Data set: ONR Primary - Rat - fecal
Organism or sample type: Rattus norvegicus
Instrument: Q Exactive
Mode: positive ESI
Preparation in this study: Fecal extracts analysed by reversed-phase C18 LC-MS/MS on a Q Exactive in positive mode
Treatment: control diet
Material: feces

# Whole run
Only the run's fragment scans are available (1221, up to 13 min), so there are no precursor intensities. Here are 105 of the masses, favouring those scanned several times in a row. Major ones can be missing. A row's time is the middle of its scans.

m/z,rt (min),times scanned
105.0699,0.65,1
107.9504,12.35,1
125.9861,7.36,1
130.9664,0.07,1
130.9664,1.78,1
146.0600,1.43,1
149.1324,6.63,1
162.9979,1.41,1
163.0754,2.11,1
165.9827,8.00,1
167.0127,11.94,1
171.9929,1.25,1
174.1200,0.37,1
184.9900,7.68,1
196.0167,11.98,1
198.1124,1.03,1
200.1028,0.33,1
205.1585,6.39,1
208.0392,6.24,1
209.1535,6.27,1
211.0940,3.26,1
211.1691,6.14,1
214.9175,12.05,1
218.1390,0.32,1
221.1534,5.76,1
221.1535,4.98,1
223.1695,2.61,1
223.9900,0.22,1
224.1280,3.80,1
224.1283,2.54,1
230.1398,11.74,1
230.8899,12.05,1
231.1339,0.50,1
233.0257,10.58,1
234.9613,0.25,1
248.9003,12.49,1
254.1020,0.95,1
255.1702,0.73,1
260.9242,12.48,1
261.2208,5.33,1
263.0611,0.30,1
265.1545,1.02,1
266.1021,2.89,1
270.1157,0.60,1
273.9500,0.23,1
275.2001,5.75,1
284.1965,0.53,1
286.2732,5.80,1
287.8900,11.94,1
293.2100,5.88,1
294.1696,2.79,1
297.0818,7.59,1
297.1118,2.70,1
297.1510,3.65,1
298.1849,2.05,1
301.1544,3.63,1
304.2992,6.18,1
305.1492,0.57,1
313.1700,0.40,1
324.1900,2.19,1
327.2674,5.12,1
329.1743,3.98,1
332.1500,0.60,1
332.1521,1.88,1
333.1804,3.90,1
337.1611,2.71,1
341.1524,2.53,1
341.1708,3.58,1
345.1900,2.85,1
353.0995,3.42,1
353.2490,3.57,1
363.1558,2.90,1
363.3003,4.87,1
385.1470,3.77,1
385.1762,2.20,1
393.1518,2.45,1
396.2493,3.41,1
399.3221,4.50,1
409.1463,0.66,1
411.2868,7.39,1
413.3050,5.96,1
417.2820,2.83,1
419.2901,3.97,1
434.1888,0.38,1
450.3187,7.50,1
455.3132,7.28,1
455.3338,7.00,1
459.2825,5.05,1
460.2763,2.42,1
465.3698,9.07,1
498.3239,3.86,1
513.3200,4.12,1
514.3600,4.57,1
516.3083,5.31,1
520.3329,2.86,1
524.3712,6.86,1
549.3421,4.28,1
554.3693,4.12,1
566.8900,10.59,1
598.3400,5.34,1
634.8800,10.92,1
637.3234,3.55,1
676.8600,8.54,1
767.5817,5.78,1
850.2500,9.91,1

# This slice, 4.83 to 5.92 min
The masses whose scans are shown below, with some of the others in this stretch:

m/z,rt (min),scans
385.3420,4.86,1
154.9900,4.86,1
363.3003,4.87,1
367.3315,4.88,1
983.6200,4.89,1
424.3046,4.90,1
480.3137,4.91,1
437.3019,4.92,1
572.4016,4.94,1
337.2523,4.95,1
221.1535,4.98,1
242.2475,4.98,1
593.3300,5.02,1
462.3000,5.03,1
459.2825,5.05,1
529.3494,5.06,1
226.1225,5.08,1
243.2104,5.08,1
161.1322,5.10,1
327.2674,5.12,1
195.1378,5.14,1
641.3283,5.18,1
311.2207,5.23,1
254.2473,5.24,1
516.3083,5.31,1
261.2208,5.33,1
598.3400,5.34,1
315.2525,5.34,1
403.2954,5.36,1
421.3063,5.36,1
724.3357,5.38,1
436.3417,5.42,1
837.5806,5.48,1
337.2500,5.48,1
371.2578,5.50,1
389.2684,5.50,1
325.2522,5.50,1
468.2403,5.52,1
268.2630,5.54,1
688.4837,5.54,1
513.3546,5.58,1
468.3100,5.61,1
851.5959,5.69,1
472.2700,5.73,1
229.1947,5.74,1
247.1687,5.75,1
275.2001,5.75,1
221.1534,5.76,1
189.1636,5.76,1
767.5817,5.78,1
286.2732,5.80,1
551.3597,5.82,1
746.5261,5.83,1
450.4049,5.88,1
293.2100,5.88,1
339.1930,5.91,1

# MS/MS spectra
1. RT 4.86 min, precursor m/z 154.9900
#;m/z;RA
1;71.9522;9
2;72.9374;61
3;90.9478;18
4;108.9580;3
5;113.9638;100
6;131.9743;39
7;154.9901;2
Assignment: Reads as inorganic or metal-containing ion. Confidence 0.80.

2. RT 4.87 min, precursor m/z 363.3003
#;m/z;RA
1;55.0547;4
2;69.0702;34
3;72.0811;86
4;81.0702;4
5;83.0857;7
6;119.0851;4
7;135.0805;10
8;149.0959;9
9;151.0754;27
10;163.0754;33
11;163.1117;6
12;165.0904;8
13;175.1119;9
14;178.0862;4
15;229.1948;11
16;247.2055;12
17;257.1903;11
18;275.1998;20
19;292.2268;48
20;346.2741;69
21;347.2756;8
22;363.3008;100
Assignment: C22H39N2O2+; most likely C22H38N2O2 as [M+H]+. No structure assigned. Confidence 0.81.
Peak assignments: m/z 363.3008 C22H39N2O2+ precursor | m/z 346.2741 C22H36NO2+ (NH3 lost) | m/z 292.2268 C18H30NO2+ (C4H9N lost) | m/z 275.1998 C18H27O2+ (C4H12N2 lost) | m/z 247.2055 C17H27O+ (C5H12N2O lost) | m/z 229.1948 C17H25+ (C5H14N2O2 lost) | m/z 178.0862 C10H12NO2+ (C12H27N lost) | m/z 175.1119 C12H15O+ (C10H24N2O lost) | m/z 165.0904 C10H13O2+ (C12H26N2 lost) | m/z 163.1117 C11H15O+ | m/z 163.0754 C10H11O2+ | m/z 151.0754 C9H11O2+ | m/z 149.0959 C10H13O+ | m/z 135.0805 C9H11O+ | m/z 119.0851 C9H11+ | m/z 83.0857 C6H11+ | m/z 81.0702 C6H9+ | m/z 72.0811 C4H10N+ | m/z 69.0702 C5H9+ | m/z 55.0547 C4H7+

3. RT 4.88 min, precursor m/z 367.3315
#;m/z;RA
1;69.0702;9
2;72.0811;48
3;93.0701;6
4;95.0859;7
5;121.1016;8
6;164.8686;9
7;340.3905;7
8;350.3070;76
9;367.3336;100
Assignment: Ion formula C22H43N2O2+; adduct and structure open. Confidence 0.99.
Peak assignments: m/z 367.3336 C22H43N2O2+ precursor | m/z 350.3070 C22H40NO2+ (NH3 lost) | m/z 121.1016 C9H13+ | m/z 95.0859 C7H11+ | m/z 93.0701 C7H9+ | m/z 72.0811 C4H10N+ | m/z 69.0702 C5H9+

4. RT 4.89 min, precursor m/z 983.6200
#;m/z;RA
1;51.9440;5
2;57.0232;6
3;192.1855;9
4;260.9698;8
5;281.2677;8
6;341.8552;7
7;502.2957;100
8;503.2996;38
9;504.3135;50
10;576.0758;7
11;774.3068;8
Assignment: Best ion formula, uncertain: C56H91N2O8S2+. This ion alone may not settle the call. Confidence 0.52.
Peak assignments: m/z 502.2957 C32H40NO4+ | m/z 260.9698 C8H5O8S+

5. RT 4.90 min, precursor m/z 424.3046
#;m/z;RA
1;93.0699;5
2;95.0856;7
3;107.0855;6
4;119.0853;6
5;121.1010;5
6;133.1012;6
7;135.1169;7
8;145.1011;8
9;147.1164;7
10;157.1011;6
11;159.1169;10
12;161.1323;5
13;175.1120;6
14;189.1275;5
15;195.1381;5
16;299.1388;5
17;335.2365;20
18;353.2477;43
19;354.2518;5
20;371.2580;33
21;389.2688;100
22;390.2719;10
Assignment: [M+NH4]+ of C24H38O5; probably CC(CCC(=O)O)C1CCC2C3C(=O)C(O)C4CC(O)CCC4(C)C3CCC12C or a near isomer. Confidence 0.75. Likely class: Steroids and steroid derivatives.
Peak assignments: m/z 389.2688 C24H37O4+ (H2O + NH3 lost) | m/z 371.2580 C24H35O3+ (2 H2O + NH3 lost) | m/z 353.2477 C24H33O2+ | m/z 335.2365 C24H31O+ | m/z 195.1381 C12H19O2+ | m/z 189.1275 C13H17O+ | m/z 175.1120 C12H15O+ | m/z 161.1323 C12H17+ | m/z 159.1169 C12H15+ | m/z 157.1011 C12H13+ | m/z 147.1164 C11H15+ | m/z 145.1011 C11H13+ | m/z 135.1169 C10H15+ | m/z 133.1012 C10H13+ | m/z 121.1010 C9H13+ | m/z 119.0853 C9H11+ | m/z 107.0855 C8H11+ | m/z 95.0856 C7H11+ | m/z 93.0699 C7H9+
Candidates for C24H38O5 [M+NH4]+, with the chance of each: 11% CC(CCC(=O)O)C1CCC2C3C(=O)C(O)C4CC(O)CCC4(C)C3CCC12C | 89% something else

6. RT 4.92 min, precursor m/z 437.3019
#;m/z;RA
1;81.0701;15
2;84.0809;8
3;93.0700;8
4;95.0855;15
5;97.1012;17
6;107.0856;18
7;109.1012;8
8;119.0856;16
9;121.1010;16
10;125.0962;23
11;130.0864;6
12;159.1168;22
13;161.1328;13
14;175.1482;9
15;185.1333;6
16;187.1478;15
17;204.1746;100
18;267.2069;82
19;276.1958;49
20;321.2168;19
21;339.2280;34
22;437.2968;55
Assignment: Ranked ion formulas (unconfirmed): C24H41N2O5+, score 0.85. Top candidate: [M+H]+ of C24H40N2O5. If C24H41N2O5+: fragments: 339.2280 C18H31N2O4+, 321.2168 C18H29N2O3+, 276.1958 C17H26NO2+, 267.2069 C15H27N2O2+, 204.1746 C14H22N+, 187.1478 C14H19+, 185.1333 C14H17+, 175.1482 C13H19+, 161.1328 C12H17+, 159.1168 C12H15+, 130.0864 C6H12NO2+, 125.0962 C8H13O+, 121.1010 C9H13+, 119.0856 C9H11+, 109.1012 C8H13+, 107.0856 C8H11+, 97.1012 C7H13+, 95.0855 C7H11+, 93.0700 C7H9+, 84.0809 C5H10N+, 81.0701 C6H9+.

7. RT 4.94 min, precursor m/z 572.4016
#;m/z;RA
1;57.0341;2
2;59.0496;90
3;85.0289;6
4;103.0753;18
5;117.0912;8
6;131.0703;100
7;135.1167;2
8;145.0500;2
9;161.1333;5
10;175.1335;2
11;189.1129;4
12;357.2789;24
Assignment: C27H58NO11+; most likely C27H54O11 as [M+NH4]+. No structure assigned. Confidence 0.97.
Peak assignments: m/z 161.1333 C12H17+ | m/z 131.0703 C6H11O3+ | m/z 117.0912 C6H13O2+ | m/z 103.0753 C5H11O2+ | m/z 85.0289 C4H5O2+ | m/z 59.0496 C3H7O+
Candidates for C27H54O11 [M+NH4]+, with the chance of each: 10% CC(O)COC(C)COC(C)COC(C)COC(C)COC(C)COC(C)COC(C)COC(C)C(=O)O (in silico) | 8% CC(O)COC(C)COC(C)COC(C)C(=O)OC(C)COC(C)COC(C)COC(C)COC(C)CO | 7% CC(O)COC(C)COC(C)COC(C)COC(C)COC(C)COC(C)COC(C)COCCC(=O)O | 75% something else

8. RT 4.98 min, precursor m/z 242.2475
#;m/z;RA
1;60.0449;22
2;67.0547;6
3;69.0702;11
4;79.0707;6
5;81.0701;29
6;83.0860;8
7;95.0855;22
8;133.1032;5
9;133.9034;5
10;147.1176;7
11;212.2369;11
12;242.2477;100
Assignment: Ion formula C15H32NO+; adduct and structure open. Confidence 1.00.
Peak assignments: m/z 242.2477 C15H32NO+ precursor | m/z 212.2369 C14H30N+ (CH2O lost) | m/z 95.0855 C7H11+ | m/z 83.0860 C6H11+ (C9H21NO lost) | m/z 81.0701 C6H9+ | m/z 69.0702 C5H9+ (C10H23NO lost) | m/z 67.0547 C5H7+ | m/z 60.0449 C2H6NO+ (C13H26 lost)

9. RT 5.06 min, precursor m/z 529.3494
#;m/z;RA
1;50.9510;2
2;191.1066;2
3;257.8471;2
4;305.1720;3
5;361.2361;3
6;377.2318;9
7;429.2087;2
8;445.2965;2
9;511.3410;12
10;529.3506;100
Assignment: C30H50NaO6+; most likely C30H50O6 as [M+Na]+. No structure assigned. Confidence 0.94. Likely class: Prenol lipids.
Peak assignments: m/z 529.3506 C30H50NaO6+ precursor | m/z 511.3410 C30H48NaO5+ (H2O lost) | m/z 445.2965 C27H41O5+ | m/z 305.1720 C16H26NaO4+ | m/z 191.1066 C12H15O2+

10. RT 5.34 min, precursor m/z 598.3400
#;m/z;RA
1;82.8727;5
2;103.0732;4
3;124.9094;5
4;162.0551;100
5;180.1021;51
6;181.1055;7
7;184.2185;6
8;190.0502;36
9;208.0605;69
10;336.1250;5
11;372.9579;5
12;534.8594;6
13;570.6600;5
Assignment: Ranked ion formulas (unconfirmed): C31H52NO8S+, score 0.10.

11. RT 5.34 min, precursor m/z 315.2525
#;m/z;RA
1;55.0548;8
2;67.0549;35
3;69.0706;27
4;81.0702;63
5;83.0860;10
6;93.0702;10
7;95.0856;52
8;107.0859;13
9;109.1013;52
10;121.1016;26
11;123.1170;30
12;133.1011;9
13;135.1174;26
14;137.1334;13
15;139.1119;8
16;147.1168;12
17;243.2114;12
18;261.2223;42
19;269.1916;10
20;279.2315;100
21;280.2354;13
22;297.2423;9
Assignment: Ion formula C18H35O4+; adduct and structure open. Confidence 1.00.
Peak assignments: m/z 297.2423 C18H33O3+ (H2O lost) | m/z 279.2315 C18H31O2+ (2 H2O lost) | m/z 261.2223 C18H29O+ (3 H2O lost) | m/z 243.2114 C18H27+ | m/z 147.1168 C11H15+ | m/z 139.1119 C9H15O+ (C9H20O3 lost) | m/z 137.1334 C10H17+ (C8H18O4 lost) | m/z 135.1174 C10H15+ | m/z 133.1011 C10H13+ | m/z 123.1170 C9H15+ (C9H20O4 lost) | m/z 121.1016 C9H13+ | m/z 109.1013 C8H13+ | m/z 107.0859 C8H11+ | m/z 95.0856 C7H11+ | m/z 93.0702 C7H9+ | m/z 83.0860 C6H11+ | m/z 81.0702 C6H9+ | m/z 69.0706 C5H9+ | m/z 67.0549 C5H7+ | m/z 55.0548 C4H7+

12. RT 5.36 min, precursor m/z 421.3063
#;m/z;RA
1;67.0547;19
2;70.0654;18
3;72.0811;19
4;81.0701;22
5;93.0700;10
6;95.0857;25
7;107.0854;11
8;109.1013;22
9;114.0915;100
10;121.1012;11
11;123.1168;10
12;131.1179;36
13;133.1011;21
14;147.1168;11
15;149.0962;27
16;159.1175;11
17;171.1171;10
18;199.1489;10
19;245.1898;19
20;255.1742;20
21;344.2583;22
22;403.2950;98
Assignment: C24H41N2O4+; most likely C24H40N2O4 as [M+H]+. No structure assigned. Confidence 0.80.
Peak assignments: m/z 403.2950 C24H39N2O3+ (H2O lost) | m/z 344.2583 C22H34NO2+ (C2H7NO2 lost) | m/z 245.1898 C17H25O+ (C7H16N2O3 lost) | m/z 199.1489 C15H19+ | m/z 171.1171 C13H15+ | m/z 159.1175 C12H15+ | m/z 149.0962 C10H13O+ | m/z 147.1168 C11H15+ | m/z 133.1011 C10H13+ | m/z 131.1179 C6H15N2O+ | m/z 123.1168 C9H15+ | m/z 121.1012 C9H13+ | m/z 114.0915 C6H12NO+ | m/z 109.1013 C8H13+ | m/z 107.0854 C8H11+ | m/z 95.0857 C7H11+ | m/z 93.0700 C7H9+ | m/z 81.0701 C6H9+ | m/z 72.0811 C4H10N+ | m/z 70.0654 C4H8N+ | m/z 67.0547 C5H7+

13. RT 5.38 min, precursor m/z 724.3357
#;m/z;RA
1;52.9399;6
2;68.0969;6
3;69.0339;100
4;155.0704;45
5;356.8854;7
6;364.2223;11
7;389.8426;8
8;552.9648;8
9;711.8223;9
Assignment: Low-mass fragments fit 155.0704 C8H11O3+, 69.0339 C4H5O+.

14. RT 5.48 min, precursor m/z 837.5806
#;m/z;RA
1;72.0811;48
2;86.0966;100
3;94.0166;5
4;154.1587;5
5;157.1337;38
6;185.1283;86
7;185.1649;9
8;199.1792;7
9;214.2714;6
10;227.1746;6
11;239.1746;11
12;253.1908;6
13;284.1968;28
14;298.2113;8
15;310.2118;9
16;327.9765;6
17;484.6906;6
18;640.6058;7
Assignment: Low-mass fragments fit 157.1337 C8H17N2O+, 154.1587 C10H20N+, 86.0966 C5H12N+, 72.0811 C4H10N+.

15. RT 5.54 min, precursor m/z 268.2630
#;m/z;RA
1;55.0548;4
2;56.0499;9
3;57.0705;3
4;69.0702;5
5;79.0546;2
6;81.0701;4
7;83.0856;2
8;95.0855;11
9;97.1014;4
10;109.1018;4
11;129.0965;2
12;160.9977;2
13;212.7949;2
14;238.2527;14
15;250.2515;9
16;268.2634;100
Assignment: Ion formula C17H34NO+; adduct and structure open. Confidence 1.00.
Peak assignments: m/z 268.2634 C17H34NO+ precursor | m/z 238.2527 C16H32N+ (CH2O lost) | m/z 109.1018 C8H13+ (C9H21NO lost) | m/z 97.1014 C7H13+ (C10H21NO lost) | m/z 95.0855 C7H11+ (C10H23NO lost) | m/z 83.0856 C6H11+ (C11H23NO lost) | m/z 81.0701 C6H9+ (C11H25NO lost) | m/z 79.0546 C6H7+ | m/z 69.0702 C5H9+ (C12H25NO lost) | m/z 57.0705 C4H9+ | m/z 56.0499 C3H6N+ | m/z 55.0548 C4H7+

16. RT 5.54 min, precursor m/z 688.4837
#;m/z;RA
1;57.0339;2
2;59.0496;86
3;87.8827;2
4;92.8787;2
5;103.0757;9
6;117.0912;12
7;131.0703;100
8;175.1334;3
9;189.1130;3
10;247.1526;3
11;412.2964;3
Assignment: C33H70NO13+; most likely C33H66O13 as [M+NH4]+. No structure assigned. Confidence 0.96. Likely class: Organooxygen compounds.
Peak assignments: m/z 131.0703 C6H11O3+ | m/z 117.0912 C6H13O2+ | m/z 103.0757 C5H11O2+ | m/z 59.0496 C3H7O+
Candidates for C33H66O13 [M+NH4]+, with the chance of each: 10% CC(O)COC(C)COC(C)COC(C)COC(C)COC(C)COC(C)COC(C)COC(C)COC(C)COC(C)C(=O)O (in silico) | 8% CC(O)COC(C)COC(C)COC(C)COC(C)COC(C)COC(C)COC(C)COC(C)COC(C)COCCC(=O)O | 82% something else

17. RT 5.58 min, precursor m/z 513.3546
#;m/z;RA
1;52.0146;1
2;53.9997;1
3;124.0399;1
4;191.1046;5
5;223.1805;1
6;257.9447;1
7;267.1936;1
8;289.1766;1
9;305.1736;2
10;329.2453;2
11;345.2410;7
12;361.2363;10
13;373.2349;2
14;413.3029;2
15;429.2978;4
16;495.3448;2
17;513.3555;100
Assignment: C30H50NaO5+; most likely C30H50O5 as [M+Na]+. No structure assigned. Confidence 0.95. Likely class: Prenol lipids.
Peak assignments: m/z 513.3555 C30H50NaO5+ precursor | m/z 495.3448 C30H48NaO4+ (H2O lost) | m/z 429.2978 C25H42NaO4+ (C5H8O lost) | m/z 413.3029 C25H42NaO3+ (C5H8O2 lost) | m/z 373.2349 C21H34NaO4+ (C9H16O lost) | m/z 345.2410 C20H34NaO3+ (C10H16O2 lost) | m/z 329.2453 C20H34NaO2+ (C10H16O3 lost) | m/z 289.1766 C16H26NaO3+ | m/z 267.1936 C14H28NaO3+ | m/z 191.1046 C10H16NaO2+

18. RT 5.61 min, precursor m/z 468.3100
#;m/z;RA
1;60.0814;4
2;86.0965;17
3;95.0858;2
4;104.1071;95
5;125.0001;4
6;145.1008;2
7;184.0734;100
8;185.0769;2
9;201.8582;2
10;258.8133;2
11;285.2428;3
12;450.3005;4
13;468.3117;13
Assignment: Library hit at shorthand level: LPC 14:0 | C22H47NO7P | [M]+.
Peak assignments: m/z 468.3117 C22H47NO7P+ precursor | m/z 285.2428 C17H33O3+ (C5H14NO4P lost) | m/z 184.0734 C5H15NO4P+ | m/z 125.0001 C2H6O4P+ | m/z 104.1071 C5H14NO+ | m/z 86.0965 C5H12N+ | m/z 60.0814 C3H10N+

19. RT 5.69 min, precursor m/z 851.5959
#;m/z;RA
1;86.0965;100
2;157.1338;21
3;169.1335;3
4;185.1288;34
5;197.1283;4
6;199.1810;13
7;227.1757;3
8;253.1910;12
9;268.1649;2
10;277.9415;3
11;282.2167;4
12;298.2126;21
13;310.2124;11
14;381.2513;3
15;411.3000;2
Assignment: Low-mass fragments fit 157.1338 C8H17N2O+, 86.0965 C5H12N+.

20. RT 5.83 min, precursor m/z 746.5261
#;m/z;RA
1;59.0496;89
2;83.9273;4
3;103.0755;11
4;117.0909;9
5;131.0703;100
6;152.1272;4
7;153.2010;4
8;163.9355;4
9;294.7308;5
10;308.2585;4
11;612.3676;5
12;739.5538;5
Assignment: C36H76NO14+; most likely C36H72O14 as [M+NH4]+. No structure assigned. Confidence 0.93. Likely class: Organooxygen compounds.
Peak assignments: m/z 308.2585 C19H34NO2+ | m/z 131.0703 C6H11O3+ | m/z 117.0909 C6H13O2+ | m/z 103.0755 C5H11O2+ | m/z 59.0496 C3H7O+
Candidates for C36H72O14 [M+NH4]+, with the chance of each: 16% CC(O)COC(C)COC(C)COC(C)COC(C)COC(C)COC(C)COC(C)COC(C)COC(C)COC(C)COCCC(=O)O | 84% something else

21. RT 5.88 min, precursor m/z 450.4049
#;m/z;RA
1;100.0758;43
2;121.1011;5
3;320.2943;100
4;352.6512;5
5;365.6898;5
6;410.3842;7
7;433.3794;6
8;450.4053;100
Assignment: C27H52N3O2+; most likely C27H51N3O2 as [M+H]+. No structure assigned. Confidence 0.95.
Peak assignments: m/z 450.4053 C27H52N3O2+ precursor | m/z 433.3794 C27H49N2O2+ (NH3 lost) | m/z 320.2943 C21H38NO+ (C6H14N2O lost) | m/z 121.1011 C9H13+ | m/z 100.0758 C5H10NO+

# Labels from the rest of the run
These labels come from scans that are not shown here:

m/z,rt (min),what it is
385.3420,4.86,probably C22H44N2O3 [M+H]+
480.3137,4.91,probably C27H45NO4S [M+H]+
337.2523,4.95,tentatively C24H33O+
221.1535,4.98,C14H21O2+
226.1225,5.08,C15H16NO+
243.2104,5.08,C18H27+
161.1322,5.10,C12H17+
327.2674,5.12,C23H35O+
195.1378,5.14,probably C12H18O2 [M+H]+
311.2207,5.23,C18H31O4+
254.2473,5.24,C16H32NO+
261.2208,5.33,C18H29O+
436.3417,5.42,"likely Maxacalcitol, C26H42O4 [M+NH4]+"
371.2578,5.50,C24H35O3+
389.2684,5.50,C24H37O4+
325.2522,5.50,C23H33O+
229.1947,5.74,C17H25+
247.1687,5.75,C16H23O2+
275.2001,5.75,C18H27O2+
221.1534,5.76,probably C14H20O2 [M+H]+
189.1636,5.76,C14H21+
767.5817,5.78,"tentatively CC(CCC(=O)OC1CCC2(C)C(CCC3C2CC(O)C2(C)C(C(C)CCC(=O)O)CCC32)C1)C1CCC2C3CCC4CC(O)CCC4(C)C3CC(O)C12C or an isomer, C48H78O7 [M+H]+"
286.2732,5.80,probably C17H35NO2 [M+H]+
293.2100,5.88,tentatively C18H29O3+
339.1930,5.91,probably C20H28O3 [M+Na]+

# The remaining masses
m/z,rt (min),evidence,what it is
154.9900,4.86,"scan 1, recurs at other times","probably an inorganic or metal-containing ion (perhaps background, or a peak's tail)"
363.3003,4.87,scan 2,probably C22H38N2O2 [M+H]+
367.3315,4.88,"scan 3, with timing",probably [M+H-H2O]+ of the molecule that gives 385.3420 (C22H44N2O3)
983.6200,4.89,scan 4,tentatively C56H91N2O8S2+
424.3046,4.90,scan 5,"likely CC(CCC(=O)O)C1CCC2C3C(=O)C(O)C4CC(O)CCC4(C)C3CCC12C or an isomer, C24H38O5 [M+NH4]+"
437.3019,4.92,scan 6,no label
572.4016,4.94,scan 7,probably C27H54O11 [M+NH4]+
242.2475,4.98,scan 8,C15H32NO+
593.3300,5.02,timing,probably [M+K]+ of the molecule that gives 572.4016 (C27H54O11)
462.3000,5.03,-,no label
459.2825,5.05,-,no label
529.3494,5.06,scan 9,probably C30H50O6 [M+Na]+
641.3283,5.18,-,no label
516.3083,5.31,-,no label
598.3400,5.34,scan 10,no label
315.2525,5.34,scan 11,C18H35O4+
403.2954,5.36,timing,probably [M+H-H2O]+ of the molecule that gives 421.3063 (C24H40N2O4)
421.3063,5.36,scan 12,probably C24H40N2O4 [M+H]+
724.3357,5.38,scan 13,no label
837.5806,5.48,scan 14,no label
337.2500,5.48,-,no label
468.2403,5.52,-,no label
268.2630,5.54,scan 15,C17H34NO+
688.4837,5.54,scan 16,probably C33H66O13 [M+NH4]+
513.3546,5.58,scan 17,probably C30H50O5 [M+Na]+
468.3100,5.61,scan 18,"putatively LPC 14:0, C22H47NO7P [M]+"
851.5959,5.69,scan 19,no label
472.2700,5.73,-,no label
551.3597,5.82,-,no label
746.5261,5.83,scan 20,probably C36H72O14 [M+NH4]+
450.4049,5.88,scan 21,probably C27H51N3O2 [M+H]+

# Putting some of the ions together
- At 4.86 min, 2 masses probably come from one molecule, C22H44N2O3: 385.3420 [M+H]+ and 367.3315 [M+H-H2O]+.
- At 4.94 min, 2 masses probably come from one molecule, C27H54O11: 572.4016 [M+NH4]+ and 593.3300 [M+K]+.
- At 5.36 min, 2 masses probably come from one molecule, C24H40N2O4: 421.3063 [M+H]+ and 403.2954 [M+H-H2O]+.